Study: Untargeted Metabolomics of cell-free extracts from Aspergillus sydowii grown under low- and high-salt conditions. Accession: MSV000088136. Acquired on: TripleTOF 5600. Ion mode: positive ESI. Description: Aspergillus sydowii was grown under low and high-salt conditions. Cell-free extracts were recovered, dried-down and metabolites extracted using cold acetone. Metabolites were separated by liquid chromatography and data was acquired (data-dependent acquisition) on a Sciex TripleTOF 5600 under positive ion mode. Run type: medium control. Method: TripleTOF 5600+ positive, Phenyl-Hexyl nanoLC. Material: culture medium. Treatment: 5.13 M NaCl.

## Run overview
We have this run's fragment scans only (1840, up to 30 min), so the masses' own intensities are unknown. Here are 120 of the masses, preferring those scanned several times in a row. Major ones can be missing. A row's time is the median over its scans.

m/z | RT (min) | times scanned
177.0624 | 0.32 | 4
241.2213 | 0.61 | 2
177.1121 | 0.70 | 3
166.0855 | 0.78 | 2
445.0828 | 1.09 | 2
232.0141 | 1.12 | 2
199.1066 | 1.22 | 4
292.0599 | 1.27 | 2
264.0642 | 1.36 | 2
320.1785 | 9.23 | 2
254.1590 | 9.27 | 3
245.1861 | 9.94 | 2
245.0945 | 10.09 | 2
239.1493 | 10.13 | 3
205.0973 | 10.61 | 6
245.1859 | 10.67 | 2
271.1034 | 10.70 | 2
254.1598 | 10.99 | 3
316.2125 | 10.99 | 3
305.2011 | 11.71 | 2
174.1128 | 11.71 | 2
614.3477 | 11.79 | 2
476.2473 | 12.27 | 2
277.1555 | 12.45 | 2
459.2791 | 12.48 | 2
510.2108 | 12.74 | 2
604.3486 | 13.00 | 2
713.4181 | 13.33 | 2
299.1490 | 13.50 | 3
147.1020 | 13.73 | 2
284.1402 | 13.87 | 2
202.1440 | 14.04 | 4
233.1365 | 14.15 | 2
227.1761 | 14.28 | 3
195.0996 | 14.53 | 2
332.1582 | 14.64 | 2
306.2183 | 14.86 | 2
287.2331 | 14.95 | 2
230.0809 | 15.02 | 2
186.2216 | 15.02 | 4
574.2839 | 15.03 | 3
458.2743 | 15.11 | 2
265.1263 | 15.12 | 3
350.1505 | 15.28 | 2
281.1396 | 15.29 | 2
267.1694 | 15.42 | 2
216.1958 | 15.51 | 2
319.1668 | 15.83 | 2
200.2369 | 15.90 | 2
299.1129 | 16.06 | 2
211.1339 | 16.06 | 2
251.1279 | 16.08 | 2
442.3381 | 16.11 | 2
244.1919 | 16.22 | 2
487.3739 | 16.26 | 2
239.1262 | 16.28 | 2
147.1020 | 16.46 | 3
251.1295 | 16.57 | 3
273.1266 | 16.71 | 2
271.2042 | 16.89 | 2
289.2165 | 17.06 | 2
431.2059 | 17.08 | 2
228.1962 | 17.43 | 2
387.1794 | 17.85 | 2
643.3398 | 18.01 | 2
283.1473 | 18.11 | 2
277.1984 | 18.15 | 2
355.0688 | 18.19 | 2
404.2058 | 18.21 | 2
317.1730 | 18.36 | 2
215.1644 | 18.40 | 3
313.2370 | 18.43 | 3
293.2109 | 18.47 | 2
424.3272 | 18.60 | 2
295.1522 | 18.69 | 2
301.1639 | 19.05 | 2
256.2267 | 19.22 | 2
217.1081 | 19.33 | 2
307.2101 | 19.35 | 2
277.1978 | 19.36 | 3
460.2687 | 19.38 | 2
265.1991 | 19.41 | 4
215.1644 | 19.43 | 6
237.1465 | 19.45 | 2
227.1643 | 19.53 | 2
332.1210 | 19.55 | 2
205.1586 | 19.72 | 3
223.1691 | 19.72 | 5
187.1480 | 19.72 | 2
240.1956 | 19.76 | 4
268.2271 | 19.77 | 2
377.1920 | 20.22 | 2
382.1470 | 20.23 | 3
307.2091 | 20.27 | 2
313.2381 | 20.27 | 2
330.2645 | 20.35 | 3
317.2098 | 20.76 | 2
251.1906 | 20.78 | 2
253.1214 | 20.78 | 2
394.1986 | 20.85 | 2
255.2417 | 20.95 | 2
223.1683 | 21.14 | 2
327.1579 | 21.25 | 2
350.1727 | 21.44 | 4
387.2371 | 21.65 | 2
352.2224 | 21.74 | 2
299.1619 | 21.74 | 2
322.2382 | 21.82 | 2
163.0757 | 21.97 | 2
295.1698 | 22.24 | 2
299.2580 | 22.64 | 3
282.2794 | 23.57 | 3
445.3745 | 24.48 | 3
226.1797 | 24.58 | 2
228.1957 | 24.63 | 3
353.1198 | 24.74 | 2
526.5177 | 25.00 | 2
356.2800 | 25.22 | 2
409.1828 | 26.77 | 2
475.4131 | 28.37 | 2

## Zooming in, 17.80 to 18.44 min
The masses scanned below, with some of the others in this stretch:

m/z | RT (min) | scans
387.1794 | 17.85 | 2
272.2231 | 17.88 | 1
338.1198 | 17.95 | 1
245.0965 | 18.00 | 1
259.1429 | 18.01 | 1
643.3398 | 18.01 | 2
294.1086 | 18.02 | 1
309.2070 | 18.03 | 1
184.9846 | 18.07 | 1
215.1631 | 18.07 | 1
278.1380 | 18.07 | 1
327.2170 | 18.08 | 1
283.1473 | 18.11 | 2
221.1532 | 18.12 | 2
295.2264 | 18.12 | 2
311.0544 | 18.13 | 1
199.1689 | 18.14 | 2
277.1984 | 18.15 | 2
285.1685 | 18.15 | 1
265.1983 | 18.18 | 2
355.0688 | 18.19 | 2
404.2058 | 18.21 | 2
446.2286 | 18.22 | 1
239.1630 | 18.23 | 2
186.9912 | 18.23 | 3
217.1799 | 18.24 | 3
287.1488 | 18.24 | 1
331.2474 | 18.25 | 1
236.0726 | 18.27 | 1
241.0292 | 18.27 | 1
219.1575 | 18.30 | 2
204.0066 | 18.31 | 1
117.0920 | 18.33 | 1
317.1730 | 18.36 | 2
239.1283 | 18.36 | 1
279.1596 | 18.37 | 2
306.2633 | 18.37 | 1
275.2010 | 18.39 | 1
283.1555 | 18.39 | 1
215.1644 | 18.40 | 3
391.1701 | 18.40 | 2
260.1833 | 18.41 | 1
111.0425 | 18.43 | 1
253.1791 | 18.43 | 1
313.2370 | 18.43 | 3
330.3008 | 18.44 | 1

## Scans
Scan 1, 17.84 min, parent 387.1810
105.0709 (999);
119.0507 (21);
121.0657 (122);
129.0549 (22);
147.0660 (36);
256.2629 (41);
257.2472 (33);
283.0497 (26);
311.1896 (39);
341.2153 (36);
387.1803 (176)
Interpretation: C22H27O6+; most likely C22H26O6 as [M+H]+. No structure assigned. Estimated probability 0.89.
Chance of each structure for C22H26O6 [M+H]+: 0.51 Cc1ccc(C2OC3COC(c4ccc(C)cc4)OC3C(C(O)CO)O2)cc1 | 0.05 Cc1ccc(C2OCC(C3OC(c4ccc(C)cc4)OC3C(O)CO)O2)cc1 | 0.04 Cc1ccc(C2OCC(C(O)C(O)C3COC(c4ccc(C)cc4)O3)O2)cc1 | 0.40 not listed
Fragment ions: 105.0709 C8H9+ | 121.0657 C8H9O+ | 387.1803 precursor

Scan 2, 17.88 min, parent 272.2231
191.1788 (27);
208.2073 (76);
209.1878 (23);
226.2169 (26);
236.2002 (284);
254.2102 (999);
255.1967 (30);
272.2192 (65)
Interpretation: C15H30NO3+; most likely C15H29NO3 as [M+H]+. No structure assigned. Estimated probability 0.94.
Fragment ions: 208.2073 C14H26N+ (loss of CH2O2 + H2O) | 236.2002 C15H26NO+ (loss of 2 H2O) | 254.2102 C15H28NO2+ (loss of H2O)

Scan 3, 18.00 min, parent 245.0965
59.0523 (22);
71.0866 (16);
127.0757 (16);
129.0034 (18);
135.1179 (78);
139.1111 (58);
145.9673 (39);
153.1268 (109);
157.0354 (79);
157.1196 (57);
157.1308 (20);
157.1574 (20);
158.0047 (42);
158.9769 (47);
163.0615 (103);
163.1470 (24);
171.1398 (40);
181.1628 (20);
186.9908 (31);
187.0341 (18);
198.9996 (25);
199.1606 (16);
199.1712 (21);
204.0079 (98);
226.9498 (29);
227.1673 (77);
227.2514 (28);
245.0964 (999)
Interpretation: Low-mass fragments fit 135.1179 C10H15+, 71.0866 C5H11+.

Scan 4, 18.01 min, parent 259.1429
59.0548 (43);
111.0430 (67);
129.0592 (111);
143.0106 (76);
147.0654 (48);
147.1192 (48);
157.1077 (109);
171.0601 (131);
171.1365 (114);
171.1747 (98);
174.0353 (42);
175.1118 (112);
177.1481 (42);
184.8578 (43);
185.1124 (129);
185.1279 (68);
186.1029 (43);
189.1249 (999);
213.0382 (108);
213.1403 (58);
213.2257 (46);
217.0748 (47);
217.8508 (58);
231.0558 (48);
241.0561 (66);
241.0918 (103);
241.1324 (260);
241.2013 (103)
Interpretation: Tentative formulas, best first: C10H19N4O4+ 0.27. Precursor loses H2O to 241.1324.

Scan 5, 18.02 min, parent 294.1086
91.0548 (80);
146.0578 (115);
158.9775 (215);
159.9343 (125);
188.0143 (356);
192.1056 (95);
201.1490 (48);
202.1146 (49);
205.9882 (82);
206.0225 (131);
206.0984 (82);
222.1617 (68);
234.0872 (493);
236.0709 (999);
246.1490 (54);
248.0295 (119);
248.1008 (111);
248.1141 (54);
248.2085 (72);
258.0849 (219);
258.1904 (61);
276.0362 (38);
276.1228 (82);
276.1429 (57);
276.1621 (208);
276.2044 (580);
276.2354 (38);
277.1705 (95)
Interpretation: Precursor loses C2H4O2 to 234.0872. Low-mass fragments fit 91.0548 C7H7+.

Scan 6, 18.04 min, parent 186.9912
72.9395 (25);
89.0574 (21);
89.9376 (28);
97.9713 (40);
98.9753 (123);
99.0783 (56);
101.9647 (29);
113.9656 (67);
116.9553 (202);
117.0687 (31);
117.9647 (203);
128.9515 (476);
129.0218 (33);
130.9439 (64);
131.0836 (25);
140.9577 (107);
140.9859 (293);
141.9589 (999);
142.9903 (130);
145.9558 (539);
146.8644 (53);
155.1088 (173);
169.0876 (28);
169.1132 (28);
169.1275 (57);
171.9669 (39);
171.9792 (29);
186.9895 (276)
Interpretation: Likely inorganic or metal-containing ion. Estimated probability 0.80.

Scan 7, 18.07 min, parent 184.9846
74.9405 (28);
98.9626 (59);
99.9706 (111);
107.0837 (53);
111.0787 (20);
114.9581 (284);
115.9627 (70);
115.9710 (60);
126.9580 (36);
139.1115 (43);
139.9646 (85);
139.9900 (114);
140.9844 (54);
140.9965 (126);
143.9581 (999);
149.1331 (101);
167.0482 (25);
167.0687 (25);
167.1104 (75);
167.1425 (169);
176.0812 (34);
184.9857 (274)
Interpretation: Likely inorganic or metal-containing ion. Estimated probability 0.80.

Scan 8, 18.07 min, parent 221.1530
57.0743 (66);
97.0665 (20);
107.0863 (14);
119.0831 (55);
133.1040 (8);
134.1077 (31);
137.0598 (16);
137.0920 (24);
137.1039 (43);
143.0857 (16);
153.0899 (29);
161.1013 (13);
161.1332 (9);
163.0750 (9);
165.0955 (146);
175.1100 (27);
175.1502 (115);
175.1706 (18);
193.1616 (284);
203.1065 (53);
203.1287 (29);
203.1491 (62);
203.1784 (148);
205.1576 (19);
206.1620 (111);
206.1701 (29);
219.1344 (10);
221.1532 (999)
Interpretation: Best ion formula, uncertain: C14H21O2+. A better scan would help confirm this.

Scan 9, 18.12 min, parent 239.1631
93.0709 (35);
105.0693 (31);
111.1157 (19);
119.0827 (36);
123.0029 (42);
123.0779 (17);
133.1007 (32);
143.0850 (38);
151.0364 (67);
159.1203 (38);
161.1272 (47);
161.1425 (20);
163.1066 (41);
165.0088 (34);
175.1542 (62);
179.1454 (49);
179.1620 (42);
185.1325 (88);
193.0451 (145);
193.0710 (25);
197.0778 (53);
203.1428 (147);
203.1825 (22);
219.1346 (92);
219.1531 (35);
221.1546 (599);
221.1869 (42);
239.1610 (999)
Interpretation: The ion is C12H24NaO3+. This ion alone may not settle the call.

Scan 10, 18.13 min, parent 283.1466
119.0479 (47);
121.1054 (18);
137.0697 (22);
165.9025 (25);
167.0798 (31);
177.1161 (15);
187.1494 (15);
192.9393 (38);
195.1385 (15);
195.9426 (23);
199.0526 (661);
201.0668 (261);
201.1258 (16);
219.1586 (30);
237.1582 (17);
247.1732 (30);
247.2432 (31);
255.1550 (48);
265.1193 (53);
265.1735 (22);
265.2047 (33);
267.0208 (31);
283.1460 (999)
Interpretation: Tentative formulas, best first: C17H19N2O2+ 0.28.

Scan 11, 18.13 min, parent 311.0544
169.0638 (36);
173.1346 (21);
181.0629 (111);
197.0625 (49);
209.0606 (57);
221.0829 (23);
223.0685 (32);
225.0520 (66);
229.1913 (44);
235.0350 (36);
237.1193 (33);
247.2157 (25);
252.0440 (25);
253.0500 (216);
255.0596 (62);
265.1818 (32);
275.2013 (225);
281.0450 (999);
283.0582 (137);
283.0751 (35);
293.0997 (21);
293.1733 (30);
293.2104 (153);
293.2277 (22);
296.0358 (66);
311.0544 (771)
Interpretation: C17H11O6+; most likely C17H10O6 as [M+H]+. No structure assigned. Estimated probability 0.92. Class: Isoflavonoids.
Chance of each structure for C17H10O6 [M+H]+: 0.24 Maxima isoflavone A, O=c1c(-c2ccc3c(c2)OCO3)coc2c3c(ccc12)OCO3 | 0.13 4-(6-oxo-[1,3]dioxolo[4,5-h]chromen-7-yl)benzoic acid, O=C(O)c1ccc(-c2coc3c4c(ccc3c2=O)OCO4)cc1 | 0.13 COc1ccc2c(c1)oc(=O)c1c2oc2ccc3c(c21)OCO3 | 0.50 not listed
Fragment ions: 209.0606 C14H9O2+ | 253.0500 C15H9O4+ (loss of C2H2O2) | 281.0450 C16H9O5+ (loss of CH2O) | 283.0582 C16H11O5+ (loss of CO) | 311.0544 precursor

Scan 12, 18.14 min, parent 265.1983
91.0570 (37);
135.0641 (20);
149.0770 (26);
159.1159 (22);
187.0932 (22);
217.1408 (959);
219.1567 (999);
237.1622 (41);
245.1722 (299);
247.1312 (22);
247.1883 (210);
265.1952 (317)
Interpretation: Precursor loses H2O to 247.1883, C2H6O to 219.1567.

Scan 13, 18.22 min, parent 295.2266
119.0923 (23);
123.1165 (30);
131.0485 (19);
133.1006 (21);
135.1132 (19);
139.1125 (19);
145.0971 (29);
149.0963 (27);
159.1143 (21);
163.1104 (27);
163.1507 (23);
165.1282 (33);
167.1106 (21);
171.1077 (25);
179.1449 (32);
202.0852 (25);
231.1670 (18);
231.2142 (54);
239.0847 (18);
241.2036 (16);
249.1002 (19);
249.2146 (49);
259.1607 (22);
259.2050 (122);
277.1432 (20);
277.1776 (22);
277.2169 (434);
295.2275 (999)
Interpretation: C18H31O3+; most likely C18H30O3 as [M+H]+. No structure assigned. Estimated probability 0.88. Class: Fatty Acyls.
Fragment ions: 123.1165 C9H15+ | 131.0485 C9H7O+ | 133.1006 C10H13+ | 139.1125 C9H15O+ | 149.0963 C10H13O+ | 165.1282 C11H17O+ | 179.1449 C12H19O+ | 259.2050 C18H27O+ (loss of 2 H2O) | 277.2169 C18H29O2+ (loss of H2O) | 295.2275 precursor

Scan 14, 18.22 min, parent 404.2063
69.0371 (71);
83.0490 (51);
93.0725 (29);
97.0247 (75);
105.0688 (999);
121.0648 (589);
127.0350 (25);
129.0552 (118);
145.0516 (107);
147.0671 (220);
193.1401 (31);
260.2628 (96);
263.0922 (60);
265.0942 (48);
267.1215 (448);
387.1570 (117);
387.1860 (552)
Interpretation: C22H30NO6+; most likely C22H26O6 as [M+NH4]+. No structure assigned. Estimated probability 0.97.
Chance of each structure for C22H26O6 [M+NH4]+: 0.47 Cc1ccc(C2OC3COC(c4ccc(C)cc4)OC3C(C(O)CO)O2)cc1 | 0.06 Cc1cccc(C2OC3COC(c4cccc(C)c4)OC3C(C(O)CO)O2)c1 | 0.05 Cc1ccccc1C1OC2COC(c3ccccc3C)OC2C(C(O)CO)O1 | 0.04 Cc1ccc(C2OCC(C3OC(c4ccc(C)cc4)OC3C(O)CO)O2)cc1 | 0.38 not listed
Fragment ions: 83.0490 C5H7O+ | 105.0688 C8H9+ | 121.0648 C8H9O+ | 129.0552 C6H9O3+ | 147.0671 C6H11O4+ | 263.0922 C14H15O5+ | 267.1215 C14H19O5+

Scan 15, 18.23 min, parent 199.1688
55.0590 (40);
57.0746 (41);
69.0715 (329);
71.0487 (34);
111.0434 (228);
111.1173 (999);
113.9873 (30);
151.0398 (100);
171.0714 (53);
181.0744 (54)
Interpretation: Tentative formulas, best first: C12H23O2+ 0.60. Assuming C12H23O2+: fragment formulas: 111.1173 C8H15+, 69.0715 C5H9+.

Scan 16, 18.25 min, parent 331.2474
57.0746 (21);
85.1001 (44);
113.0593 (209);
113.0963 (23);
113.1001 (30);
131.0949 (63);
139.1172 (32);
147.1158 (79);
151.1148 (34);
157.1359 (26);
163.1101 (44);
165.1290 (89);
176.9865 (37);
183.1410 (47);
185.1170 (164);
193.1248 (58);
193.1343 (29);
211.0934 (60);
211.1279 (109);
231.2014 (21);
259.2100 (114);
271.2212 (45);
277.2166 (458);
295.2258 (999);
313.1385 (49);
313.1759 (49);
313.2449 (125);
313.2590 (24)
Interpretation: C18H35O5+; most likely C18H34O5 as [M+H]+. No structure assigned. Estimated probability 0.93. Class: Fatty Acyls.
Fragment ions: 85.1001 C6H13+ | 113.0593 C6H9O2+ | 147.1158 C11H15+ | 165.1290 C11H17O+ | 185.1170 C10H17O3+ | 277.2166 C18H29O2+ (loss of 3 H2O) | 295.2258 C18H31O3+ (loss of 2 H2O)

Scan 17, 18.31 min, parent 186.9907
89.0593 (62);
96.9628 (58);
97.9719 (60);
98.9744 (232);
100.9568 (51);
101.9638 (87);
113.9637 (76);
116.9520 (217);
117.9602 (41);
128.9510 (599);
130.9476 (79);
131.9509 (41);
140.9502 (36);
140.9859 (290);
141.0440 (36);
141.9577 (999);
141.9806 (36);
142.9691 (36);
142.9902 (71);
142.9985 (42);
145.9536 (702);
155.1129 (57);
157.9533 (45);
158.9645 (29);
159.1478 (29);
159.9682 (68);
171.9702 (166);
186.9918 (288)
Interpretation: Likely inorganic or metal-containing ion. Estimated probability 0.80.

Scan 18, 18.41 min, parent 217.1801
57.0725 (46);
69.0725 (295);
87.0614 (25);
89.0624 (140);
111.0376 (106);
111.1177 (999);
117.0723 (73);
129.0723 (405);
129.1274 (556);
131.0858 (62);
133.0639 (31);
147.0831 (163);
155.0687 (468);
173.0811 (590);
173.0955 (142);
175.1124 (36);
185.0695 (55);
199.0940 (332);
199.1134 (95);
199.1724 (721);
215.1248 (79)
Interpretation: Best ion formula, uncertain: C12H25O3+. This ion alone may not settle the call.

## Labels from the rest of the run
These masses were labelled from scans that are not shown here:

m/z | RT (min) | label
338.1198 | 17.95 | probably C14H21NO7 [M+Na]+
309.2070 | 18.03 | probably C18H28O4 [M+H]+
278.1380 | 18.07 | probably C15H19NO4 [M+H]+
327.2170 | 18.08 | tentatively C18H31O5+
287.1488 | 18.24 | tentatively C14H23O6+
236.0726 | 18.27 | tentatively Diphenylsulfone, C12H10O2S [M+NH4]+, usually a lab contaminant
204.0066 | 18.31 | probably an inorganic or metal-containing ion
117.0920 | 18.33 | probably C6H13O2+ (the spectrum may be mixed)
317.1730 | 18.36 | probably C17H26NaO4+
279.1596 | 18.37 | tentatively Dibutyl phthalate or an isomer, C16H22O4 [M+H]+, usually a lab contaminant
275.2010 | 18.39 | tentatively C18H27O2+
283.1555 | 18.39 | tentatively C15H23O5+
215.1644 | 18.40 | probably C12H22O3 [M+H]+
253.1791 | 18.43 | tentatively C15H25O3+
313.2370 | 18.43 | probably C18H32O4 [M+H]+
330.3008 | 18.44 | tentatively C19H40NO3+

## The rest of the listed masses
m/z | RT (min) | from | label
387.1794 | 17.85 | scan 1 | probably C22H26O6 [M+H]+
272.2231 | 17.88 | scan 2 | probably C15H29NO3 [M+H]+
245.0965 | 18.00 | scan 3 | unknown
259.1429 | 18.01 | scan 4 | unknown
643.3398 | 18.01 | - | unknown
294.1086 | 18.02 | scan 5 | unknown
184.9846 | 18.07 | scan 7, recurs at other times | probably an inorganic or metal-containing ion (perhaps background, or a peak's tail)
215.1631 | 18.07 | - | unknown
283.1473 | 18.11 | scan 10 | unknown
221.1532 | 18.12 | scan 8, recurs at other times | tentatively C14H21O2+ (perhaps background, or a peak's tail)
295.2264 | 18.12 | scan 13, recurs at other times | probably C18H30O3 [M+H]+ (perhaps background, or a peak's tail)
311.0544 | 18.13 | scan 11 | probably C17H10O6 [M+H]+
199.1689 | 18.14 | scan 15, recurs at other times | unknown (perhaps background, or a peak's tail)
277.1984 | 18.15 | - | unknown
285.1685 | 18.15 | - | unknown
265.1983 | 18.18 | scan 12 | unknown
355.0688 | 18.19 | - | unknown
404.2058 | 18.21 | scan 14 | probably C22H26O6 [M+NH4]+
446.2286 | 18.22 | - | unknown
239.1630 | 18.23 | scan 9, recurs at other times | probably C12H24NaO3+ (perhaps background, or a peak's tail)
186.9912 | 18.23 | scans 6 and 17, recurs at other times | probably an inorganic or metal-containing ion (perhaps background, or a peak's tail)
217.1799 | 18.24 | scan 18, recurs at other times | tentatively C12H25O3+ (perhaps background, or a peak's tail)
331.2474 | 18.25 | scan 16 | probably C18H34O5 [M+H]+
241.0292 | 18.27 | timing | probably [M+Na]+ of the molecule that gives 236.0726 (tentatively Diphenylsulfone), usually a lab contaminant
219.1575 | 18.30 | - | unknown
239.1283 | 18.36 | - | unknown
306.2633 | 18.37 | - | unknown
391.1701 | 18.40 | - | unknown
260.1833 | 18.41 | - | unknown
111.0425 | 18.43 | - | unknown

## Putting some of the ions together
- At 18.27 min, 2 masses probably come from one molecule, tentatively Diphenylsulfone (C12H10O2S), usually a lab contaminant: 236.0726 [M+NH4]+ and 241.0292 [M+Na]+.